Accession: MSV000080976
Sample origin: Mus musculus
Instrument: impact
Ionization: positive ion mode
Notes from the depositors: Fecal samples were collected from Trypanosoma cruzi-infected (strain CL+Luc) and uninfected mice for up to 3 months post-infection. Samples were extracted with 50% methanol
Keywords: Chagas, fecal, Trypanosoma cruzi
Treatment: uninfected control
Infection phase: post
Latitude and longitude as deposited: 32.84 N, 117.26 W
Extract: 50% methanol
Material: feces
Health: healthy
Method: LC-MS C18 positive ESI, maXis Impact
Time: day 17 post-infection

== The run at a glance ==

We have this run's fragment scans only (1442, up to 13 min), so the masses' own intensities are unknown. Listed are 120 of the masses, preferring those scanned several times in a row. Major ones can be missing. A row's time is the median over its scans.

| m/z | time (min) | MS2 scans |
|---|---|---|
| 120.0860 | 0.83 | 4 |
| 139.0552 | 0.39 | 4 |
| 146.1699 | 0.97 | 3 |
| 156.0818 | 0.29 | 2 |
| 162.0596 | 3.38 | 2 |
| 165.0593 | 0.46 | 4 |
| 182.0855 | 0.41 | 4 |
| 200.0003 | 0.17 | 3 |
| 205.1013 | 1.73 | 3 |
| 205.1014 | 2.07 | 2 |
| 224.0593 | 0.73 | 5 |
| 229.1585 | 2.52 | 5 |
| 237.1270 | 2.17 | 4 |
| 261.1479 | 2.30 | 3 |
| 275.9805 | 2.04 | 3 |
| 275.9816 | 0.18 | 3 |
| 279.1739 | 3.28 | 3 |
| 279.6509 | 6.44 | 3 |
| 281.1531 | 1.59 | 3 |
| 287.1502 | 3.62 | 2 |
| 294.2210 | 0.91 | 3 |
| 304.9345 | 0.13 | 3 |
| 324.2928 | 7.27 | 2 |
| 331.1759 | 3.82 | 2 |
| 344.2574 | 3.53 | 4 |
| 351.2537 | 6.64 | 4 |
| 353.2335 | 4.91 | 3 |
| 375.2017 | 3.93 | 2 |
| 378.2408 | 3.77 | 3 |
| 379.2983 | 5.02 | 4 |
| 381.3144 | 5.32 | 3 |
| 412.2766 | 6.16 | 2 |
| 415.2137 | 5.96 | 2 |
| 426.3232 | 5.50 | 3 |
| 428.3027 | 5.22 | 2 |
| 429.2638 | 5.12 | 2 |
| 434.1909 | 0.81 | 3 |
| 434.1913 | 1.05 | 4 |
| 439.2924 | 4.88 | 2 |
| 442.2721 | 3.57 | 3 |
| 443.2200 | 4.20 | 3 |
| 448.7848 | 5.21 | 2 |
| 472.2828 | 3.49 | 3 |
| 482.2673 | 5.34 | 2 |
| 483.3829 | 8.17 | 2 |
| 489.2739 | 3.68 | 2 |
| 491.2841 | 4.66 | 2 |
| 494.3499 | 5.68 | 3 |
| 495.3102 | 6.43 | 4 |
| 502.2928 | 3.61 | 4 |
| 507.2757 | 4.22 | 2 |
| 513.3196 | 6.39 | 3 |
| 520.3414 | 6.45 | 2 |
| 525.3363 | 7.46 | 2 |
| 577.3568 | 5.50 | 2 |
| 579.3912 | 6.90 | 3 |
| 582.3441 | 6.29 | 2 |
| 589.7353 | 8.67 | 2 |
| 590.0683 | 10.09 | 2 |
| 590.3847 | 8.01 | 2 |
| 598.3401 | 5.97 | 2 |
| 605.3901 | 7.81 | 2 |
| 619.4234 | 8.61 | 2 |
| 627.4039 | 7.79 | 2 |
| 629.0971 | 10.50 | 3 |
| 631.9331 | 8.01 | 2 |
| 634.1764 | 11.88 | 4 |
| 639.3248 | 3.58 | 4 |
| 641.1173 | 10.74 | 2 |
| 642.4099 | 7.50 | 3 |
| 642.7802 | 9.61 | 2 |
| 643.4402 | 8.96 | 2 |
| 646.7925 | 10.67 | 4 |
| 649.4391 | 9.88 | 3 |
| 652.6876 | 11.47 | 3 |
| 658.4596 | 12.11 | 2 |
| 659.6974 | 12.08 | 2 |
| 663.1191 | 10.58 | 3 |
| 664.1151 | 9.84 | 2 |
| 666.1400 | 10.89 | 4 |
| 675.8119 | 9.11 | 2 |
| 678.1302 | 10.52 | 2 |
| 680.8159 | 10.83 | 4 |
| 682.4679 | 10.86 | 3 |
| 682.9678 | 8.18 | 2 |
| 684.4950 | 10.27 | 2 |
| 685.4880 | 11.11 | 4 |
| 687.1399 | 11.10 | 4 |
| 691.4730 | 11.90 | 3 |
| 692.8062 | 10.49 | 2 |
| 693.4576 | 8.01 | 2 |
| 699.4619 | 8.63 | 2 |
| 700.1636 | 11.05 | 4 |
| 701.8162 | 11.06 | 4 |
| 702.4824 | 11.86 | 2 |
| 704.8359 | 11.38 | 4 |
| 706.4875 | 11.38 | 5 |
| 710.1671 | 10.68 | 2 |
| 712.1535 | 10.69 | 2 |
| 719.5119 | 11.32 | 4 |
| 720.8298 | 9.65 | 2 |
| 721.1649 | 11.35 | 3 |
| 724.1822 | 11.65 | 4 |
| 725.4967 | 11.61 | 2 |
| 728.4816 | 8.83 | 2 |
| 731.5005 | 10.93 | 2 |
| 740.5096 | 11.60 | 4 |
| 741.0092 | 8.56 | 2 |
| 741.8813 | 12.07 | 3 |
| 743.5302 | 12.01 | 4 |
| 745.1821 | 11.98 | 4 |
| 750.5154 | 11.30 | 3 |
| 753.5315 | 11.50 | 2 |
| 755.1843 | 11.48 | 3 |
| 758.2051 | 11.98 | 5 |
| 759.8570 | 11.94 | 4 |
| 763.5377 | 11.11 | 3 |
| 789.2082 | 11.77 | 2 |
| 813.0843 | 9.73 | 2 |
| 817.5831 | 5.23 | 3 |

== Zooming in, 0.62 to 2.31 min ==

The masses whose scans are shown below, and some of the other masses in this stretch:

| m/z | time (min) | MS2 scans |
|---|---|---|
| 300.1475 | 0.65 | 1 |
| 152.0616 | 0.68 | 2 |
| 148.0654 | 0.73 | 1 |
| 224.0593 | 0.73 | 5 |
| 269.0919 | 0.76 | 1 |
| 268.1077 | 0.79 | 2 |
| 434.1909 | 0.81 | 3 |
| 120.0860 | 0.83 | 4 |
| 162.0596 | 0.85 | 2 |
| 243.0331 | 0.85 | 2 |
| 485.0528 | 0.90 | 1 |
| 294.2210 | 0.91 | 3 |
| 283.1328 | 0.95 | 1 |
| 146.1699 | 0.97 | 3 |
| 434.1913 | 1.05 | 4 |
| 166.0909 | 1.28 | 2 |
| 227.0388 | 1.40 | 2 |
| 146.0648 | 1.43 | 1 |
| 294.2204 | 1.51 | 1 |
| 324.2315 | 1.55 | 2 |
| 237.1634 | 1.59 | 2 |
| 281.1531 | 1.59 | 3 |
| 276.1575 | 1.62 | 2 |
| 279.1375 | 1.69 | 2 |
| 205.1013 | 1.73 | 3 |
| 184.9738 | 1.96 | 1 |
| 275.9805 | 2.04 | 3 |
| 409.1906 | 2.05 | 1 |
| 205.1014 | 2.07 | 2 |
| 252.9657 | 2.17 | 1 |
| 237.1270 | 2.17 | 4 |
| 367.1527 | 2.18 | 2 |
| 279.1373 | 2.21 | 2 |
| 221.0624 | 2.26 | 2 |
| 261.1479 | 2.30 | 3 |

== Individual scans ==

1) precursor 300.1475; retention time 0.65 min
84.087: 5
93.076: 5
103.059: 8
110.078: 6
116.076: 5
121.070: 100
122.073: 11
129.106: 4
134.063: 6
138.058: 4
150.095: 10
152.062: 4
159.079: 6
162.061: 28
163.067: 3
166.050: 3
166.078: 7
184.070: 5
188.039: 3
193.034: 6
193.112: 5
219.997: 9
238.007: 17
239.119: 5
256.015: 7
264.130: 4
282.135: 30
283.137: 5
Best ion formula, uncertain: C14H22NO6+. This scan alone may not settle the call.

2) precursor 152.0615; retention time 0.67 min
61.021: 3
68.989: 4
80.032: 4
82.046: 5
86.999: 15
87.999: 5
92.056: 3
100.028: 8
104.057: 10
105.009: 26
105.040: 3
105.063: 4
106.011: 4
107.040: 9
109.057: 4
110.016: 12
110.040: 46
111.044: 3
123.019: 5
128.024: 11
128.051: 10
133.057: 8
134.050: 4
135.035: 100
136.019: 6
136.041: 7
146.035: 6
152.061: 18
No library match. No confident formula. Neutral losses: NH3 to 135.035, C3H6 to 110.016.

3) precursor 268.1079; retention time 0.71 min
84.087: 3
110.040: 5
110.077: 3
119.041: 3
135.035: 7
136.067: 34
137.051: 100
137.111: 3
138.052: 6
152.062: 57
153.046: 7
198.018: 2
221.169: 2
Best ion formula, uncertain: C10H14N5O4+. This scan alone may not settle the call. Some main peaks are unassigned, so the spectrum may be mixed.

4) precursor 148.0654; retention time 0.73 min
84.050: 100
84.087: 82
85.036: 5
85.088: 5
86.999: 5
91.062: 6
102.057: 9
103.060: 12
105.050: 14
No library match. No confident formula. Neutral losses: CH2O2 + H2O to 84.050.

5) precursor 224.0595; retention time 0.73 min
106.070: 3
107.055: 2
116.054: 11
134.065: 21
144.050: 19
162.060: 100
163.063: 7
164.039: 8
Best ion formula, uncertain: C7H14NO5S+. Another ion of the same compound would help confirm this. (p = 0.68).
Peaks:
164.039 = C5H10NO3S+ (C2H4O2 lost)
162.060 = C6H12NO2S+ (CH2O3 lost)
144.050 = C6H10NOS+ (CH4O4 lost)
134.065 = C5H12NOS+ (C2H2O4 lost)
116.054 = C5H10NS+

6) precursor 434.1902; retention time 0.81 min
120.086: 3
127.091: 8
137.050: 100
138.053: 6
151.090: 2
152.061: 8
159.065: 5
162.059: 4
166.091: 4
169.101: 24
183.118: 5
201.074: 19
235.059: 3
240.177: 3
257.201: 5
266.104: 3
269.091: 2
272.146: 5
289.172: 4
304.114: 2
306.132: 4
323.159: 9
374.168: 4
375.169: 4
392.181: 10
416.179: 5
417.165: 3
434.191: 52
Ion C17H32N5O4S2+, likely [M+H]+ of C17H31N5O4S2; structure open. This scan alone may not settle the call. (p = 0.76).
Peaks:
434.191 = precursor
416.179 = C17H30N5O3S2+ (H2O lost)
392.181 = C15H30N5O3S2+ (C2H2O lost)
306.132 = C12H24N3O2S2+
289.172 = C12H25N4O2S+
272.146 = C12H22N3O2S+
201.074 = C13H13S+
183.118 = C14H15+
169.101 = C13H13+

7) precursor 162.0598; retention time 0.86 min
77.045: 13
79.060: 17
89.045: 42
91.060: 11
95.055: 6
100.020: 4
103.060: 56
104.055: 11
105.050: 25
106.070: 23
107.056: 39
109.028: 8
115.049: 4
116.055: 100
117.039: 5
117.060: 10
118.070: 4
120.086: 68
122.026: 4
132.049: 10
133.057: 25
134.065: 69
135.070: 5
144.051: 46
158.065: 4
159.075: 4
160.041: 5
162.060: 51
Ion C6H12NO2S+, likely [M+H]+ of C6H11NO2S; structure open. This scan alone may not settle the call. (p = 0.77).
Peaks:
162.060 = precursor
134.065 = C5H12NOS+ (CO lost)
132.049 = C5H10NOS+ (CH2O lost)
118.070 = C5H12NS+ (CO2 lost)
117.039 = C5H9OS+ (CH3NO lost)
116.055 = C5H10NS+ (CH2O2 lost)
106.070 = C4H12NS+ (C2O2 lost)
104.055 = C4H10NS+ (C2H2O2 lost)
103.060 = C5H11S+ (CHNO2 lost)

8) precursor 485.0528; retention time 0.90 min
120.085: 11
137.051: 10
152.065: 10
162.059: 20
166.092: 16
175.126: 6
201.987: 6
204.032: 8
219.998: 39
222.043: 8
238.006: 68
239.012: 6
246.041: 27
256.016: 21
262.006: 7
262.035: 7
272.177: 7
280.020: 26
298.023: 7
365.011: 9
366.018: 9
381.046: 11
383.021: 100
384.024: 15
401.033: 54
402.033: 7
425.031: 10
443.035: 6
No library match. Formula candidates: C18H17N2O12S+ 0.09.

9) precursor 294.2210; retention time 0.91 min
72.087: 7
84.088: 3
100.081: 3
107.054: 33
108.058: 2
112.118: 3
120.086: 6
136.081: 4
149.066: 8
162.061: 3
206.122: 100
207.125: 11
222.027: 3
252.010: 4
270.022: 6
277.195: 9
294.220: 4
Best ion formula, uncertain: C16H28N3O2+. This scan alone may not settle the call. Some main peaks are unassigned, so the spectrum may be mixed.

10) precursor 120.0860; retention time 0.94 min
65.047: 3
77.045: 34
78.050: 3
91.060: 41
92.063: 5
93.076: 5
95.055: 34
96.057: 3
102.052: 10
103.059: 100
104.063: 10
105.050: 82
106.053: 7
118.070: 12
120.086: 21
Best ion formula, uncertain: C5H14NS+. This spectrum alone may not be enough to confirm it. Some main peaks are unassigned, so the spectrum may be mixed.

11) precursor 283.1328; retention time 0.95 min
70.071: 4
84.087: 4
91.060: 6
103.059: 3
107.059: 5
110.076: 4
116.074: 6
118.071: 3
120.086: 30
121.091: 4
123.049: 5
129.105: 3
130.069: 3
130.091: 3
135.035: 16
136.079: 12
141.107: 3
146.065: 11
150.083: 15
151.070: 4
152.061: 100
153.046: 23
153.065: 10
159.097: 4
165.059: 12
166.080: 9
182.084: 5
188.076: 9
Best ion formula, uncertain: C13H19N2O5+.

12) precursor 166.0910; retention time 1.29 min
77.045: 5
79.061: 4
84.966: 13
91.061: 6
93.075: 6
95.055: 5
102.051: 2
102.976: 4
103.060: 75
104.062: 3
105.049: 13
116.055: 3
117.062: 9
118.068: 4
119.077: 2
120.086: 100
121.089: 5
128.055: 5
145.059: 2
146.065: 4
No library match. Formula candidates: C6H16NO2S+ 0.59. The first would be C6H15NO2S as [M+H]+. Under C6H16NO2S+: fragment formulas: 120.086 C5H14NS+, 118.068 C5H12NS+, 103.060 C5H11S+. Neutral losses: CH2O2 to 120.086.

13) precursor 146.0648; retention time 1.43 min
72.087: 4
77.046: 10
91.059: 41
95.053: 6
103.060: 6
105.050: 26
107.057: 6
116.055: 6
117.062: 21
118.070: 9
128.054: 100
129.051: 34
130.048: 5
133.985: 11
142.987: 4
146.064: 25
Ion C6H12NOS+, likely [M+H]+ of C6H11NOS; structure open. This scan alone may not settle the call. (p = 0.80).
Peaks:
146.064 = precursor
128.054 = C6H10NS+ (H2O lost)
118.070 = C5H12NS+ (CO lost)
116.055 = C5H10NS+ (CH2O lost)
91.059 = C4H11S+ (C2HNO lost)

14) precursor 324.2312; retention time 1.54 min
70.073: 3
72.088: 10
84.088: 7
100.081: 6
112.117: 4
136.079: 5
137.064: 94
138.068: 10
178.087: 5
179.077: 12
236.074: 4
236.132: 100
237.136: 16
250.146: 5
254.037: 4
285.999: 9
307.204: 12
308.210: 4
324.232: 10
Ion C17H30N3O3+, likely [M+H]+ of C17H29N3O3; structure open. Some main peaks are unassigned, so the spectrum may be mixed.

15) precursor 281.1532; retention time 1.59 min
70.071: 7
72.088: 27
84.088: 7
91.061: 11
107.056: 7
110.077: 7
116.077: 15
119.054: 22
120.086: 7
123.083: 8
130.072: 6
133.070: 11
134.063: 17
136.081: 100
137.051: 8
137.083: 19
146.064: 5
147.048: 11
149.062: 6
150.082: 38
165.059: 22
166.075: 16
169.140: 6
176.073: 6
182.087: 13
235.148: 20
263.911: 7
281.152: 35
Best ion formula, uncertain: C14H21N2O4+. Some main peaks are unassigned, so the spectrum may be mixed.

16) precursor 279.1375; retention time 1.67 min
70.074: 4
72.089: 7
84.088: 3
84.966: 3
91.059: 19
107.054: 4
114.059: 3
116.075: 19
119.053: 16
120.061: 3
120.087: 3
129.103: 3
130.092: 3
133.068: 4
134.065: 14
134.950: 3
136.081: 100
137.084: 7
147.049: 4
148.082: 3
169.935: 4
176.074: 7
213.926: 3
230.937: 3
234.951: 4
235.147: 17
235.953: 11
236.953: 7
Best ion formula, uncertain: C14H19N2O4+. This scan alone may not settle the call. Some main peaks are unassigned, so the spectrum may be mixed.

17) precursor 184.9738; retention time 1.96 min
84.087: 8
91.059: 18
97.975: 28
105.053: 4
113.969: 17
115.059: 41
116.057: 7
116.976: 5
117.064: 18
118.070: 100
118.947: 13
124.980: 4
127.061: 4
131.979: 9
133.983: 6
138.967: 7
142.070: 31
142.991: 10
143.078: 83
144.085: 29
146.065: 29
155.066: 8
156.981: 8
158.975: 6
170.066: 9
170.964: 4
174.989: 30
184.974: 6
Reads as inorganic or metal-containing ion. This scan alone may not settle the call. (p = 0.74)

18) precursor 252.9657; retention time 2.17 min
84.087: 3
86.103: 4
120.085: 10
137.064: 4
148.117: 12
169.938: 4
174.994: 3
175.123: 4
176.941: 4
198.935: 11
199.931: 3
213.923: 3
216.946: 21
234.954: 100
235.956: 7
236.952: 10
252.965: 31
Reads as inorganic or metal-containing ion. (p = 0.80)

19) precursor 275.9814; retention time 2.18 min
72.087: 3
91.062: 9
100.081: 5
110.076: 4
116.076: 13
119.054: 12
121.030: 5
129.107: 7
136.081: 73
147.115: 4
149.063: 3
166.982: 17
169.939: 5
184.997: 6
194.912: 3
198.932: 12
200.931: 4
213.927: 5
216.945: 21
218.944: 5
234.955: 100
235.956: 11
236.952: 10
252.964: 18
Reads as inorganic or metal-containing ion. This scan alone may not settle the call. (p = 0.73)

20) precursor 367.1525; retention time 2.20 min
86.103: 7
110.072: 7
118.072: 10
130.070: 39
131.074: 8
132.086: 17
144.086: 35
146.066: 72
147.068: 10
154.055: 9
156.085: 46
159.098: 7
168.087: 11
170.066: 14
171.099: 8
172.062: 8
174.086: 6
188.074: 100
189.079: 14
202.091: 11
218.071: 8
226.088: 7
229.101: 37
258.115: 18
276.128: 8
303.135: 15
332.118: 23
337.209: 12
Best ion formula, uncertain: C17H23N2O7+. This spectrum alone may not be enough to confirm it.

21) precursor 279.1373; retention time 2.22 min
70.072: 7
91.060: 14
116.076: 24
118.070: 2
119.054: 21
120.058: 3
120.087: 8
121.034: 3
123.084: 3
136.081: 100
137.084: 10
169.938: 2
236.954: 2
Best ion formula, uncertain: C14H19N2O4+. This scan alone may not settle the call. Some main peaks are unassigned, so the spectrum may be mixed.

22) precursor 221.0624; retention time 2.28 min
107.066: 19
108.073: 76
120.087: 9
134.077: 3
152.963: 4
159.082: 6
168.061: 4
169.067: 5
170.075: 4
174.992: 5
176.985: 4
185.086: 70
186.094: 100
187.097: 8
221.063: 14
Best ion formula, uncertain: C9H15Cl2N2+. This scan alone may not settle the call. (p = 0.69).
Peaks:
221.063 = precursor
185.086 = C9H14ClN2+ (HCl lost)
170.075 = C9H13ClN+ (H2ClN lost)

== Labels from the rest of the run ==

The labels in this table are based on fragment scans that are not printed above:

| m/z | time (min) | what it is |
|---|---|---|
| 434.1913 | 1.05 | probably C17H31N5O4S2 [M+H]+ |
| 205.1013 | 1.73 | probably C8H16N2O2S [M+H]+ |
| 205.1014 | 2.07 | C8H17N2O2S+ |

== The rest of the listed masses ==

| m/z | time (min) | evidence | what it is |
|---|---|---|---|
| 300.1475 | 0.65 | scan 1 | tentatively C14H22NO6+ |
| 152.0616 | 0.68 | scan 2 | not assigned |
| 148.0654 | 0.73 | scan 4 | not assigned |
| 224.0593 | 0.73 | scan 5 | tentatively C7H14NO5S+ |
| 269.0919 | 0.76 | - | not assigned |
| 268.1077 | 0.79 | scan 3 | tentatively C10H14N5O4+ (the spectrum may be mixed) |
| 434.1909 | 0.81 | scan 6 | probably C17H31N5O4S2 [M+H]+ |
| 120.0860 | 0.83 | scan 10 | tentatively C5H14NS+ (the spectrum may be mixed) |
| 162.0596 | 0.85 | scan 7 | probably C6H11NO2S [M+H]+ |
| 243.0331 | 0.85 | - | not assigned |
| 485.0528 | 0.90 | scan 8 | not assigned |
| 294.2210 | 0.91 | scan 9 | tentatively C16H28N3O2+ (the spectrum may be mixed) |
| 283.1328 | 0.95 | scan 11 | tentatively C13H19N2O5+ |
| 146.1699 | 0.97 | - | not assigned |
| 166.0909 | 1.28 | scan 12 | not assigned |
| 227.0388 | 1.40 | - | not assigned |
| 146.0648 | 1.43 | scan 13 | probably C6H11NOS [M+H]+ |
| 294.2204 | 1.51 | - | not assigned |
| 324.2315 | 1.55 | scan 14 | probably C17H29N3O3 [M+H]+ (the spectrum may be mixed) |
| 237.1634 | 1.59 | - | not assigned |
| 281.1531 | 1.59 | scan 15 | tentatively C14H21N2O4+ (the spectrum may be mixed) |
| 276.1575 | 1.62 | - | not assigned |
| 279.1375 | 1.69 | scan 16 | tentatively C14H19N2O4+ (the spectrum may be mixed) |
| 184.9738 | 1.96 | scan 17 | probably an inorganic or metal-containing ion |
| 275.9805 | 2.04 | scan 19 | probably an inorganic or metal-containing ion |
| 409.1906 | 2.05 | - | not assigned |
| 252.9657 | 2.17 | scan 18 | probably an inorganic or metal-containing ion |
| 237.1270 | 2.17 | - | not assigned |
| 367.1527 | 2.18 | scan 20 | tentatively C17H23N2O7+ |
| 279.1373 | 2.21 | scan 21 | tentatively C14H19N2O4+ (the spectrum may be mixed) |
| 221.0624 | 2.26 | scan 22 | tentatively C9H15Cl2N2+ |
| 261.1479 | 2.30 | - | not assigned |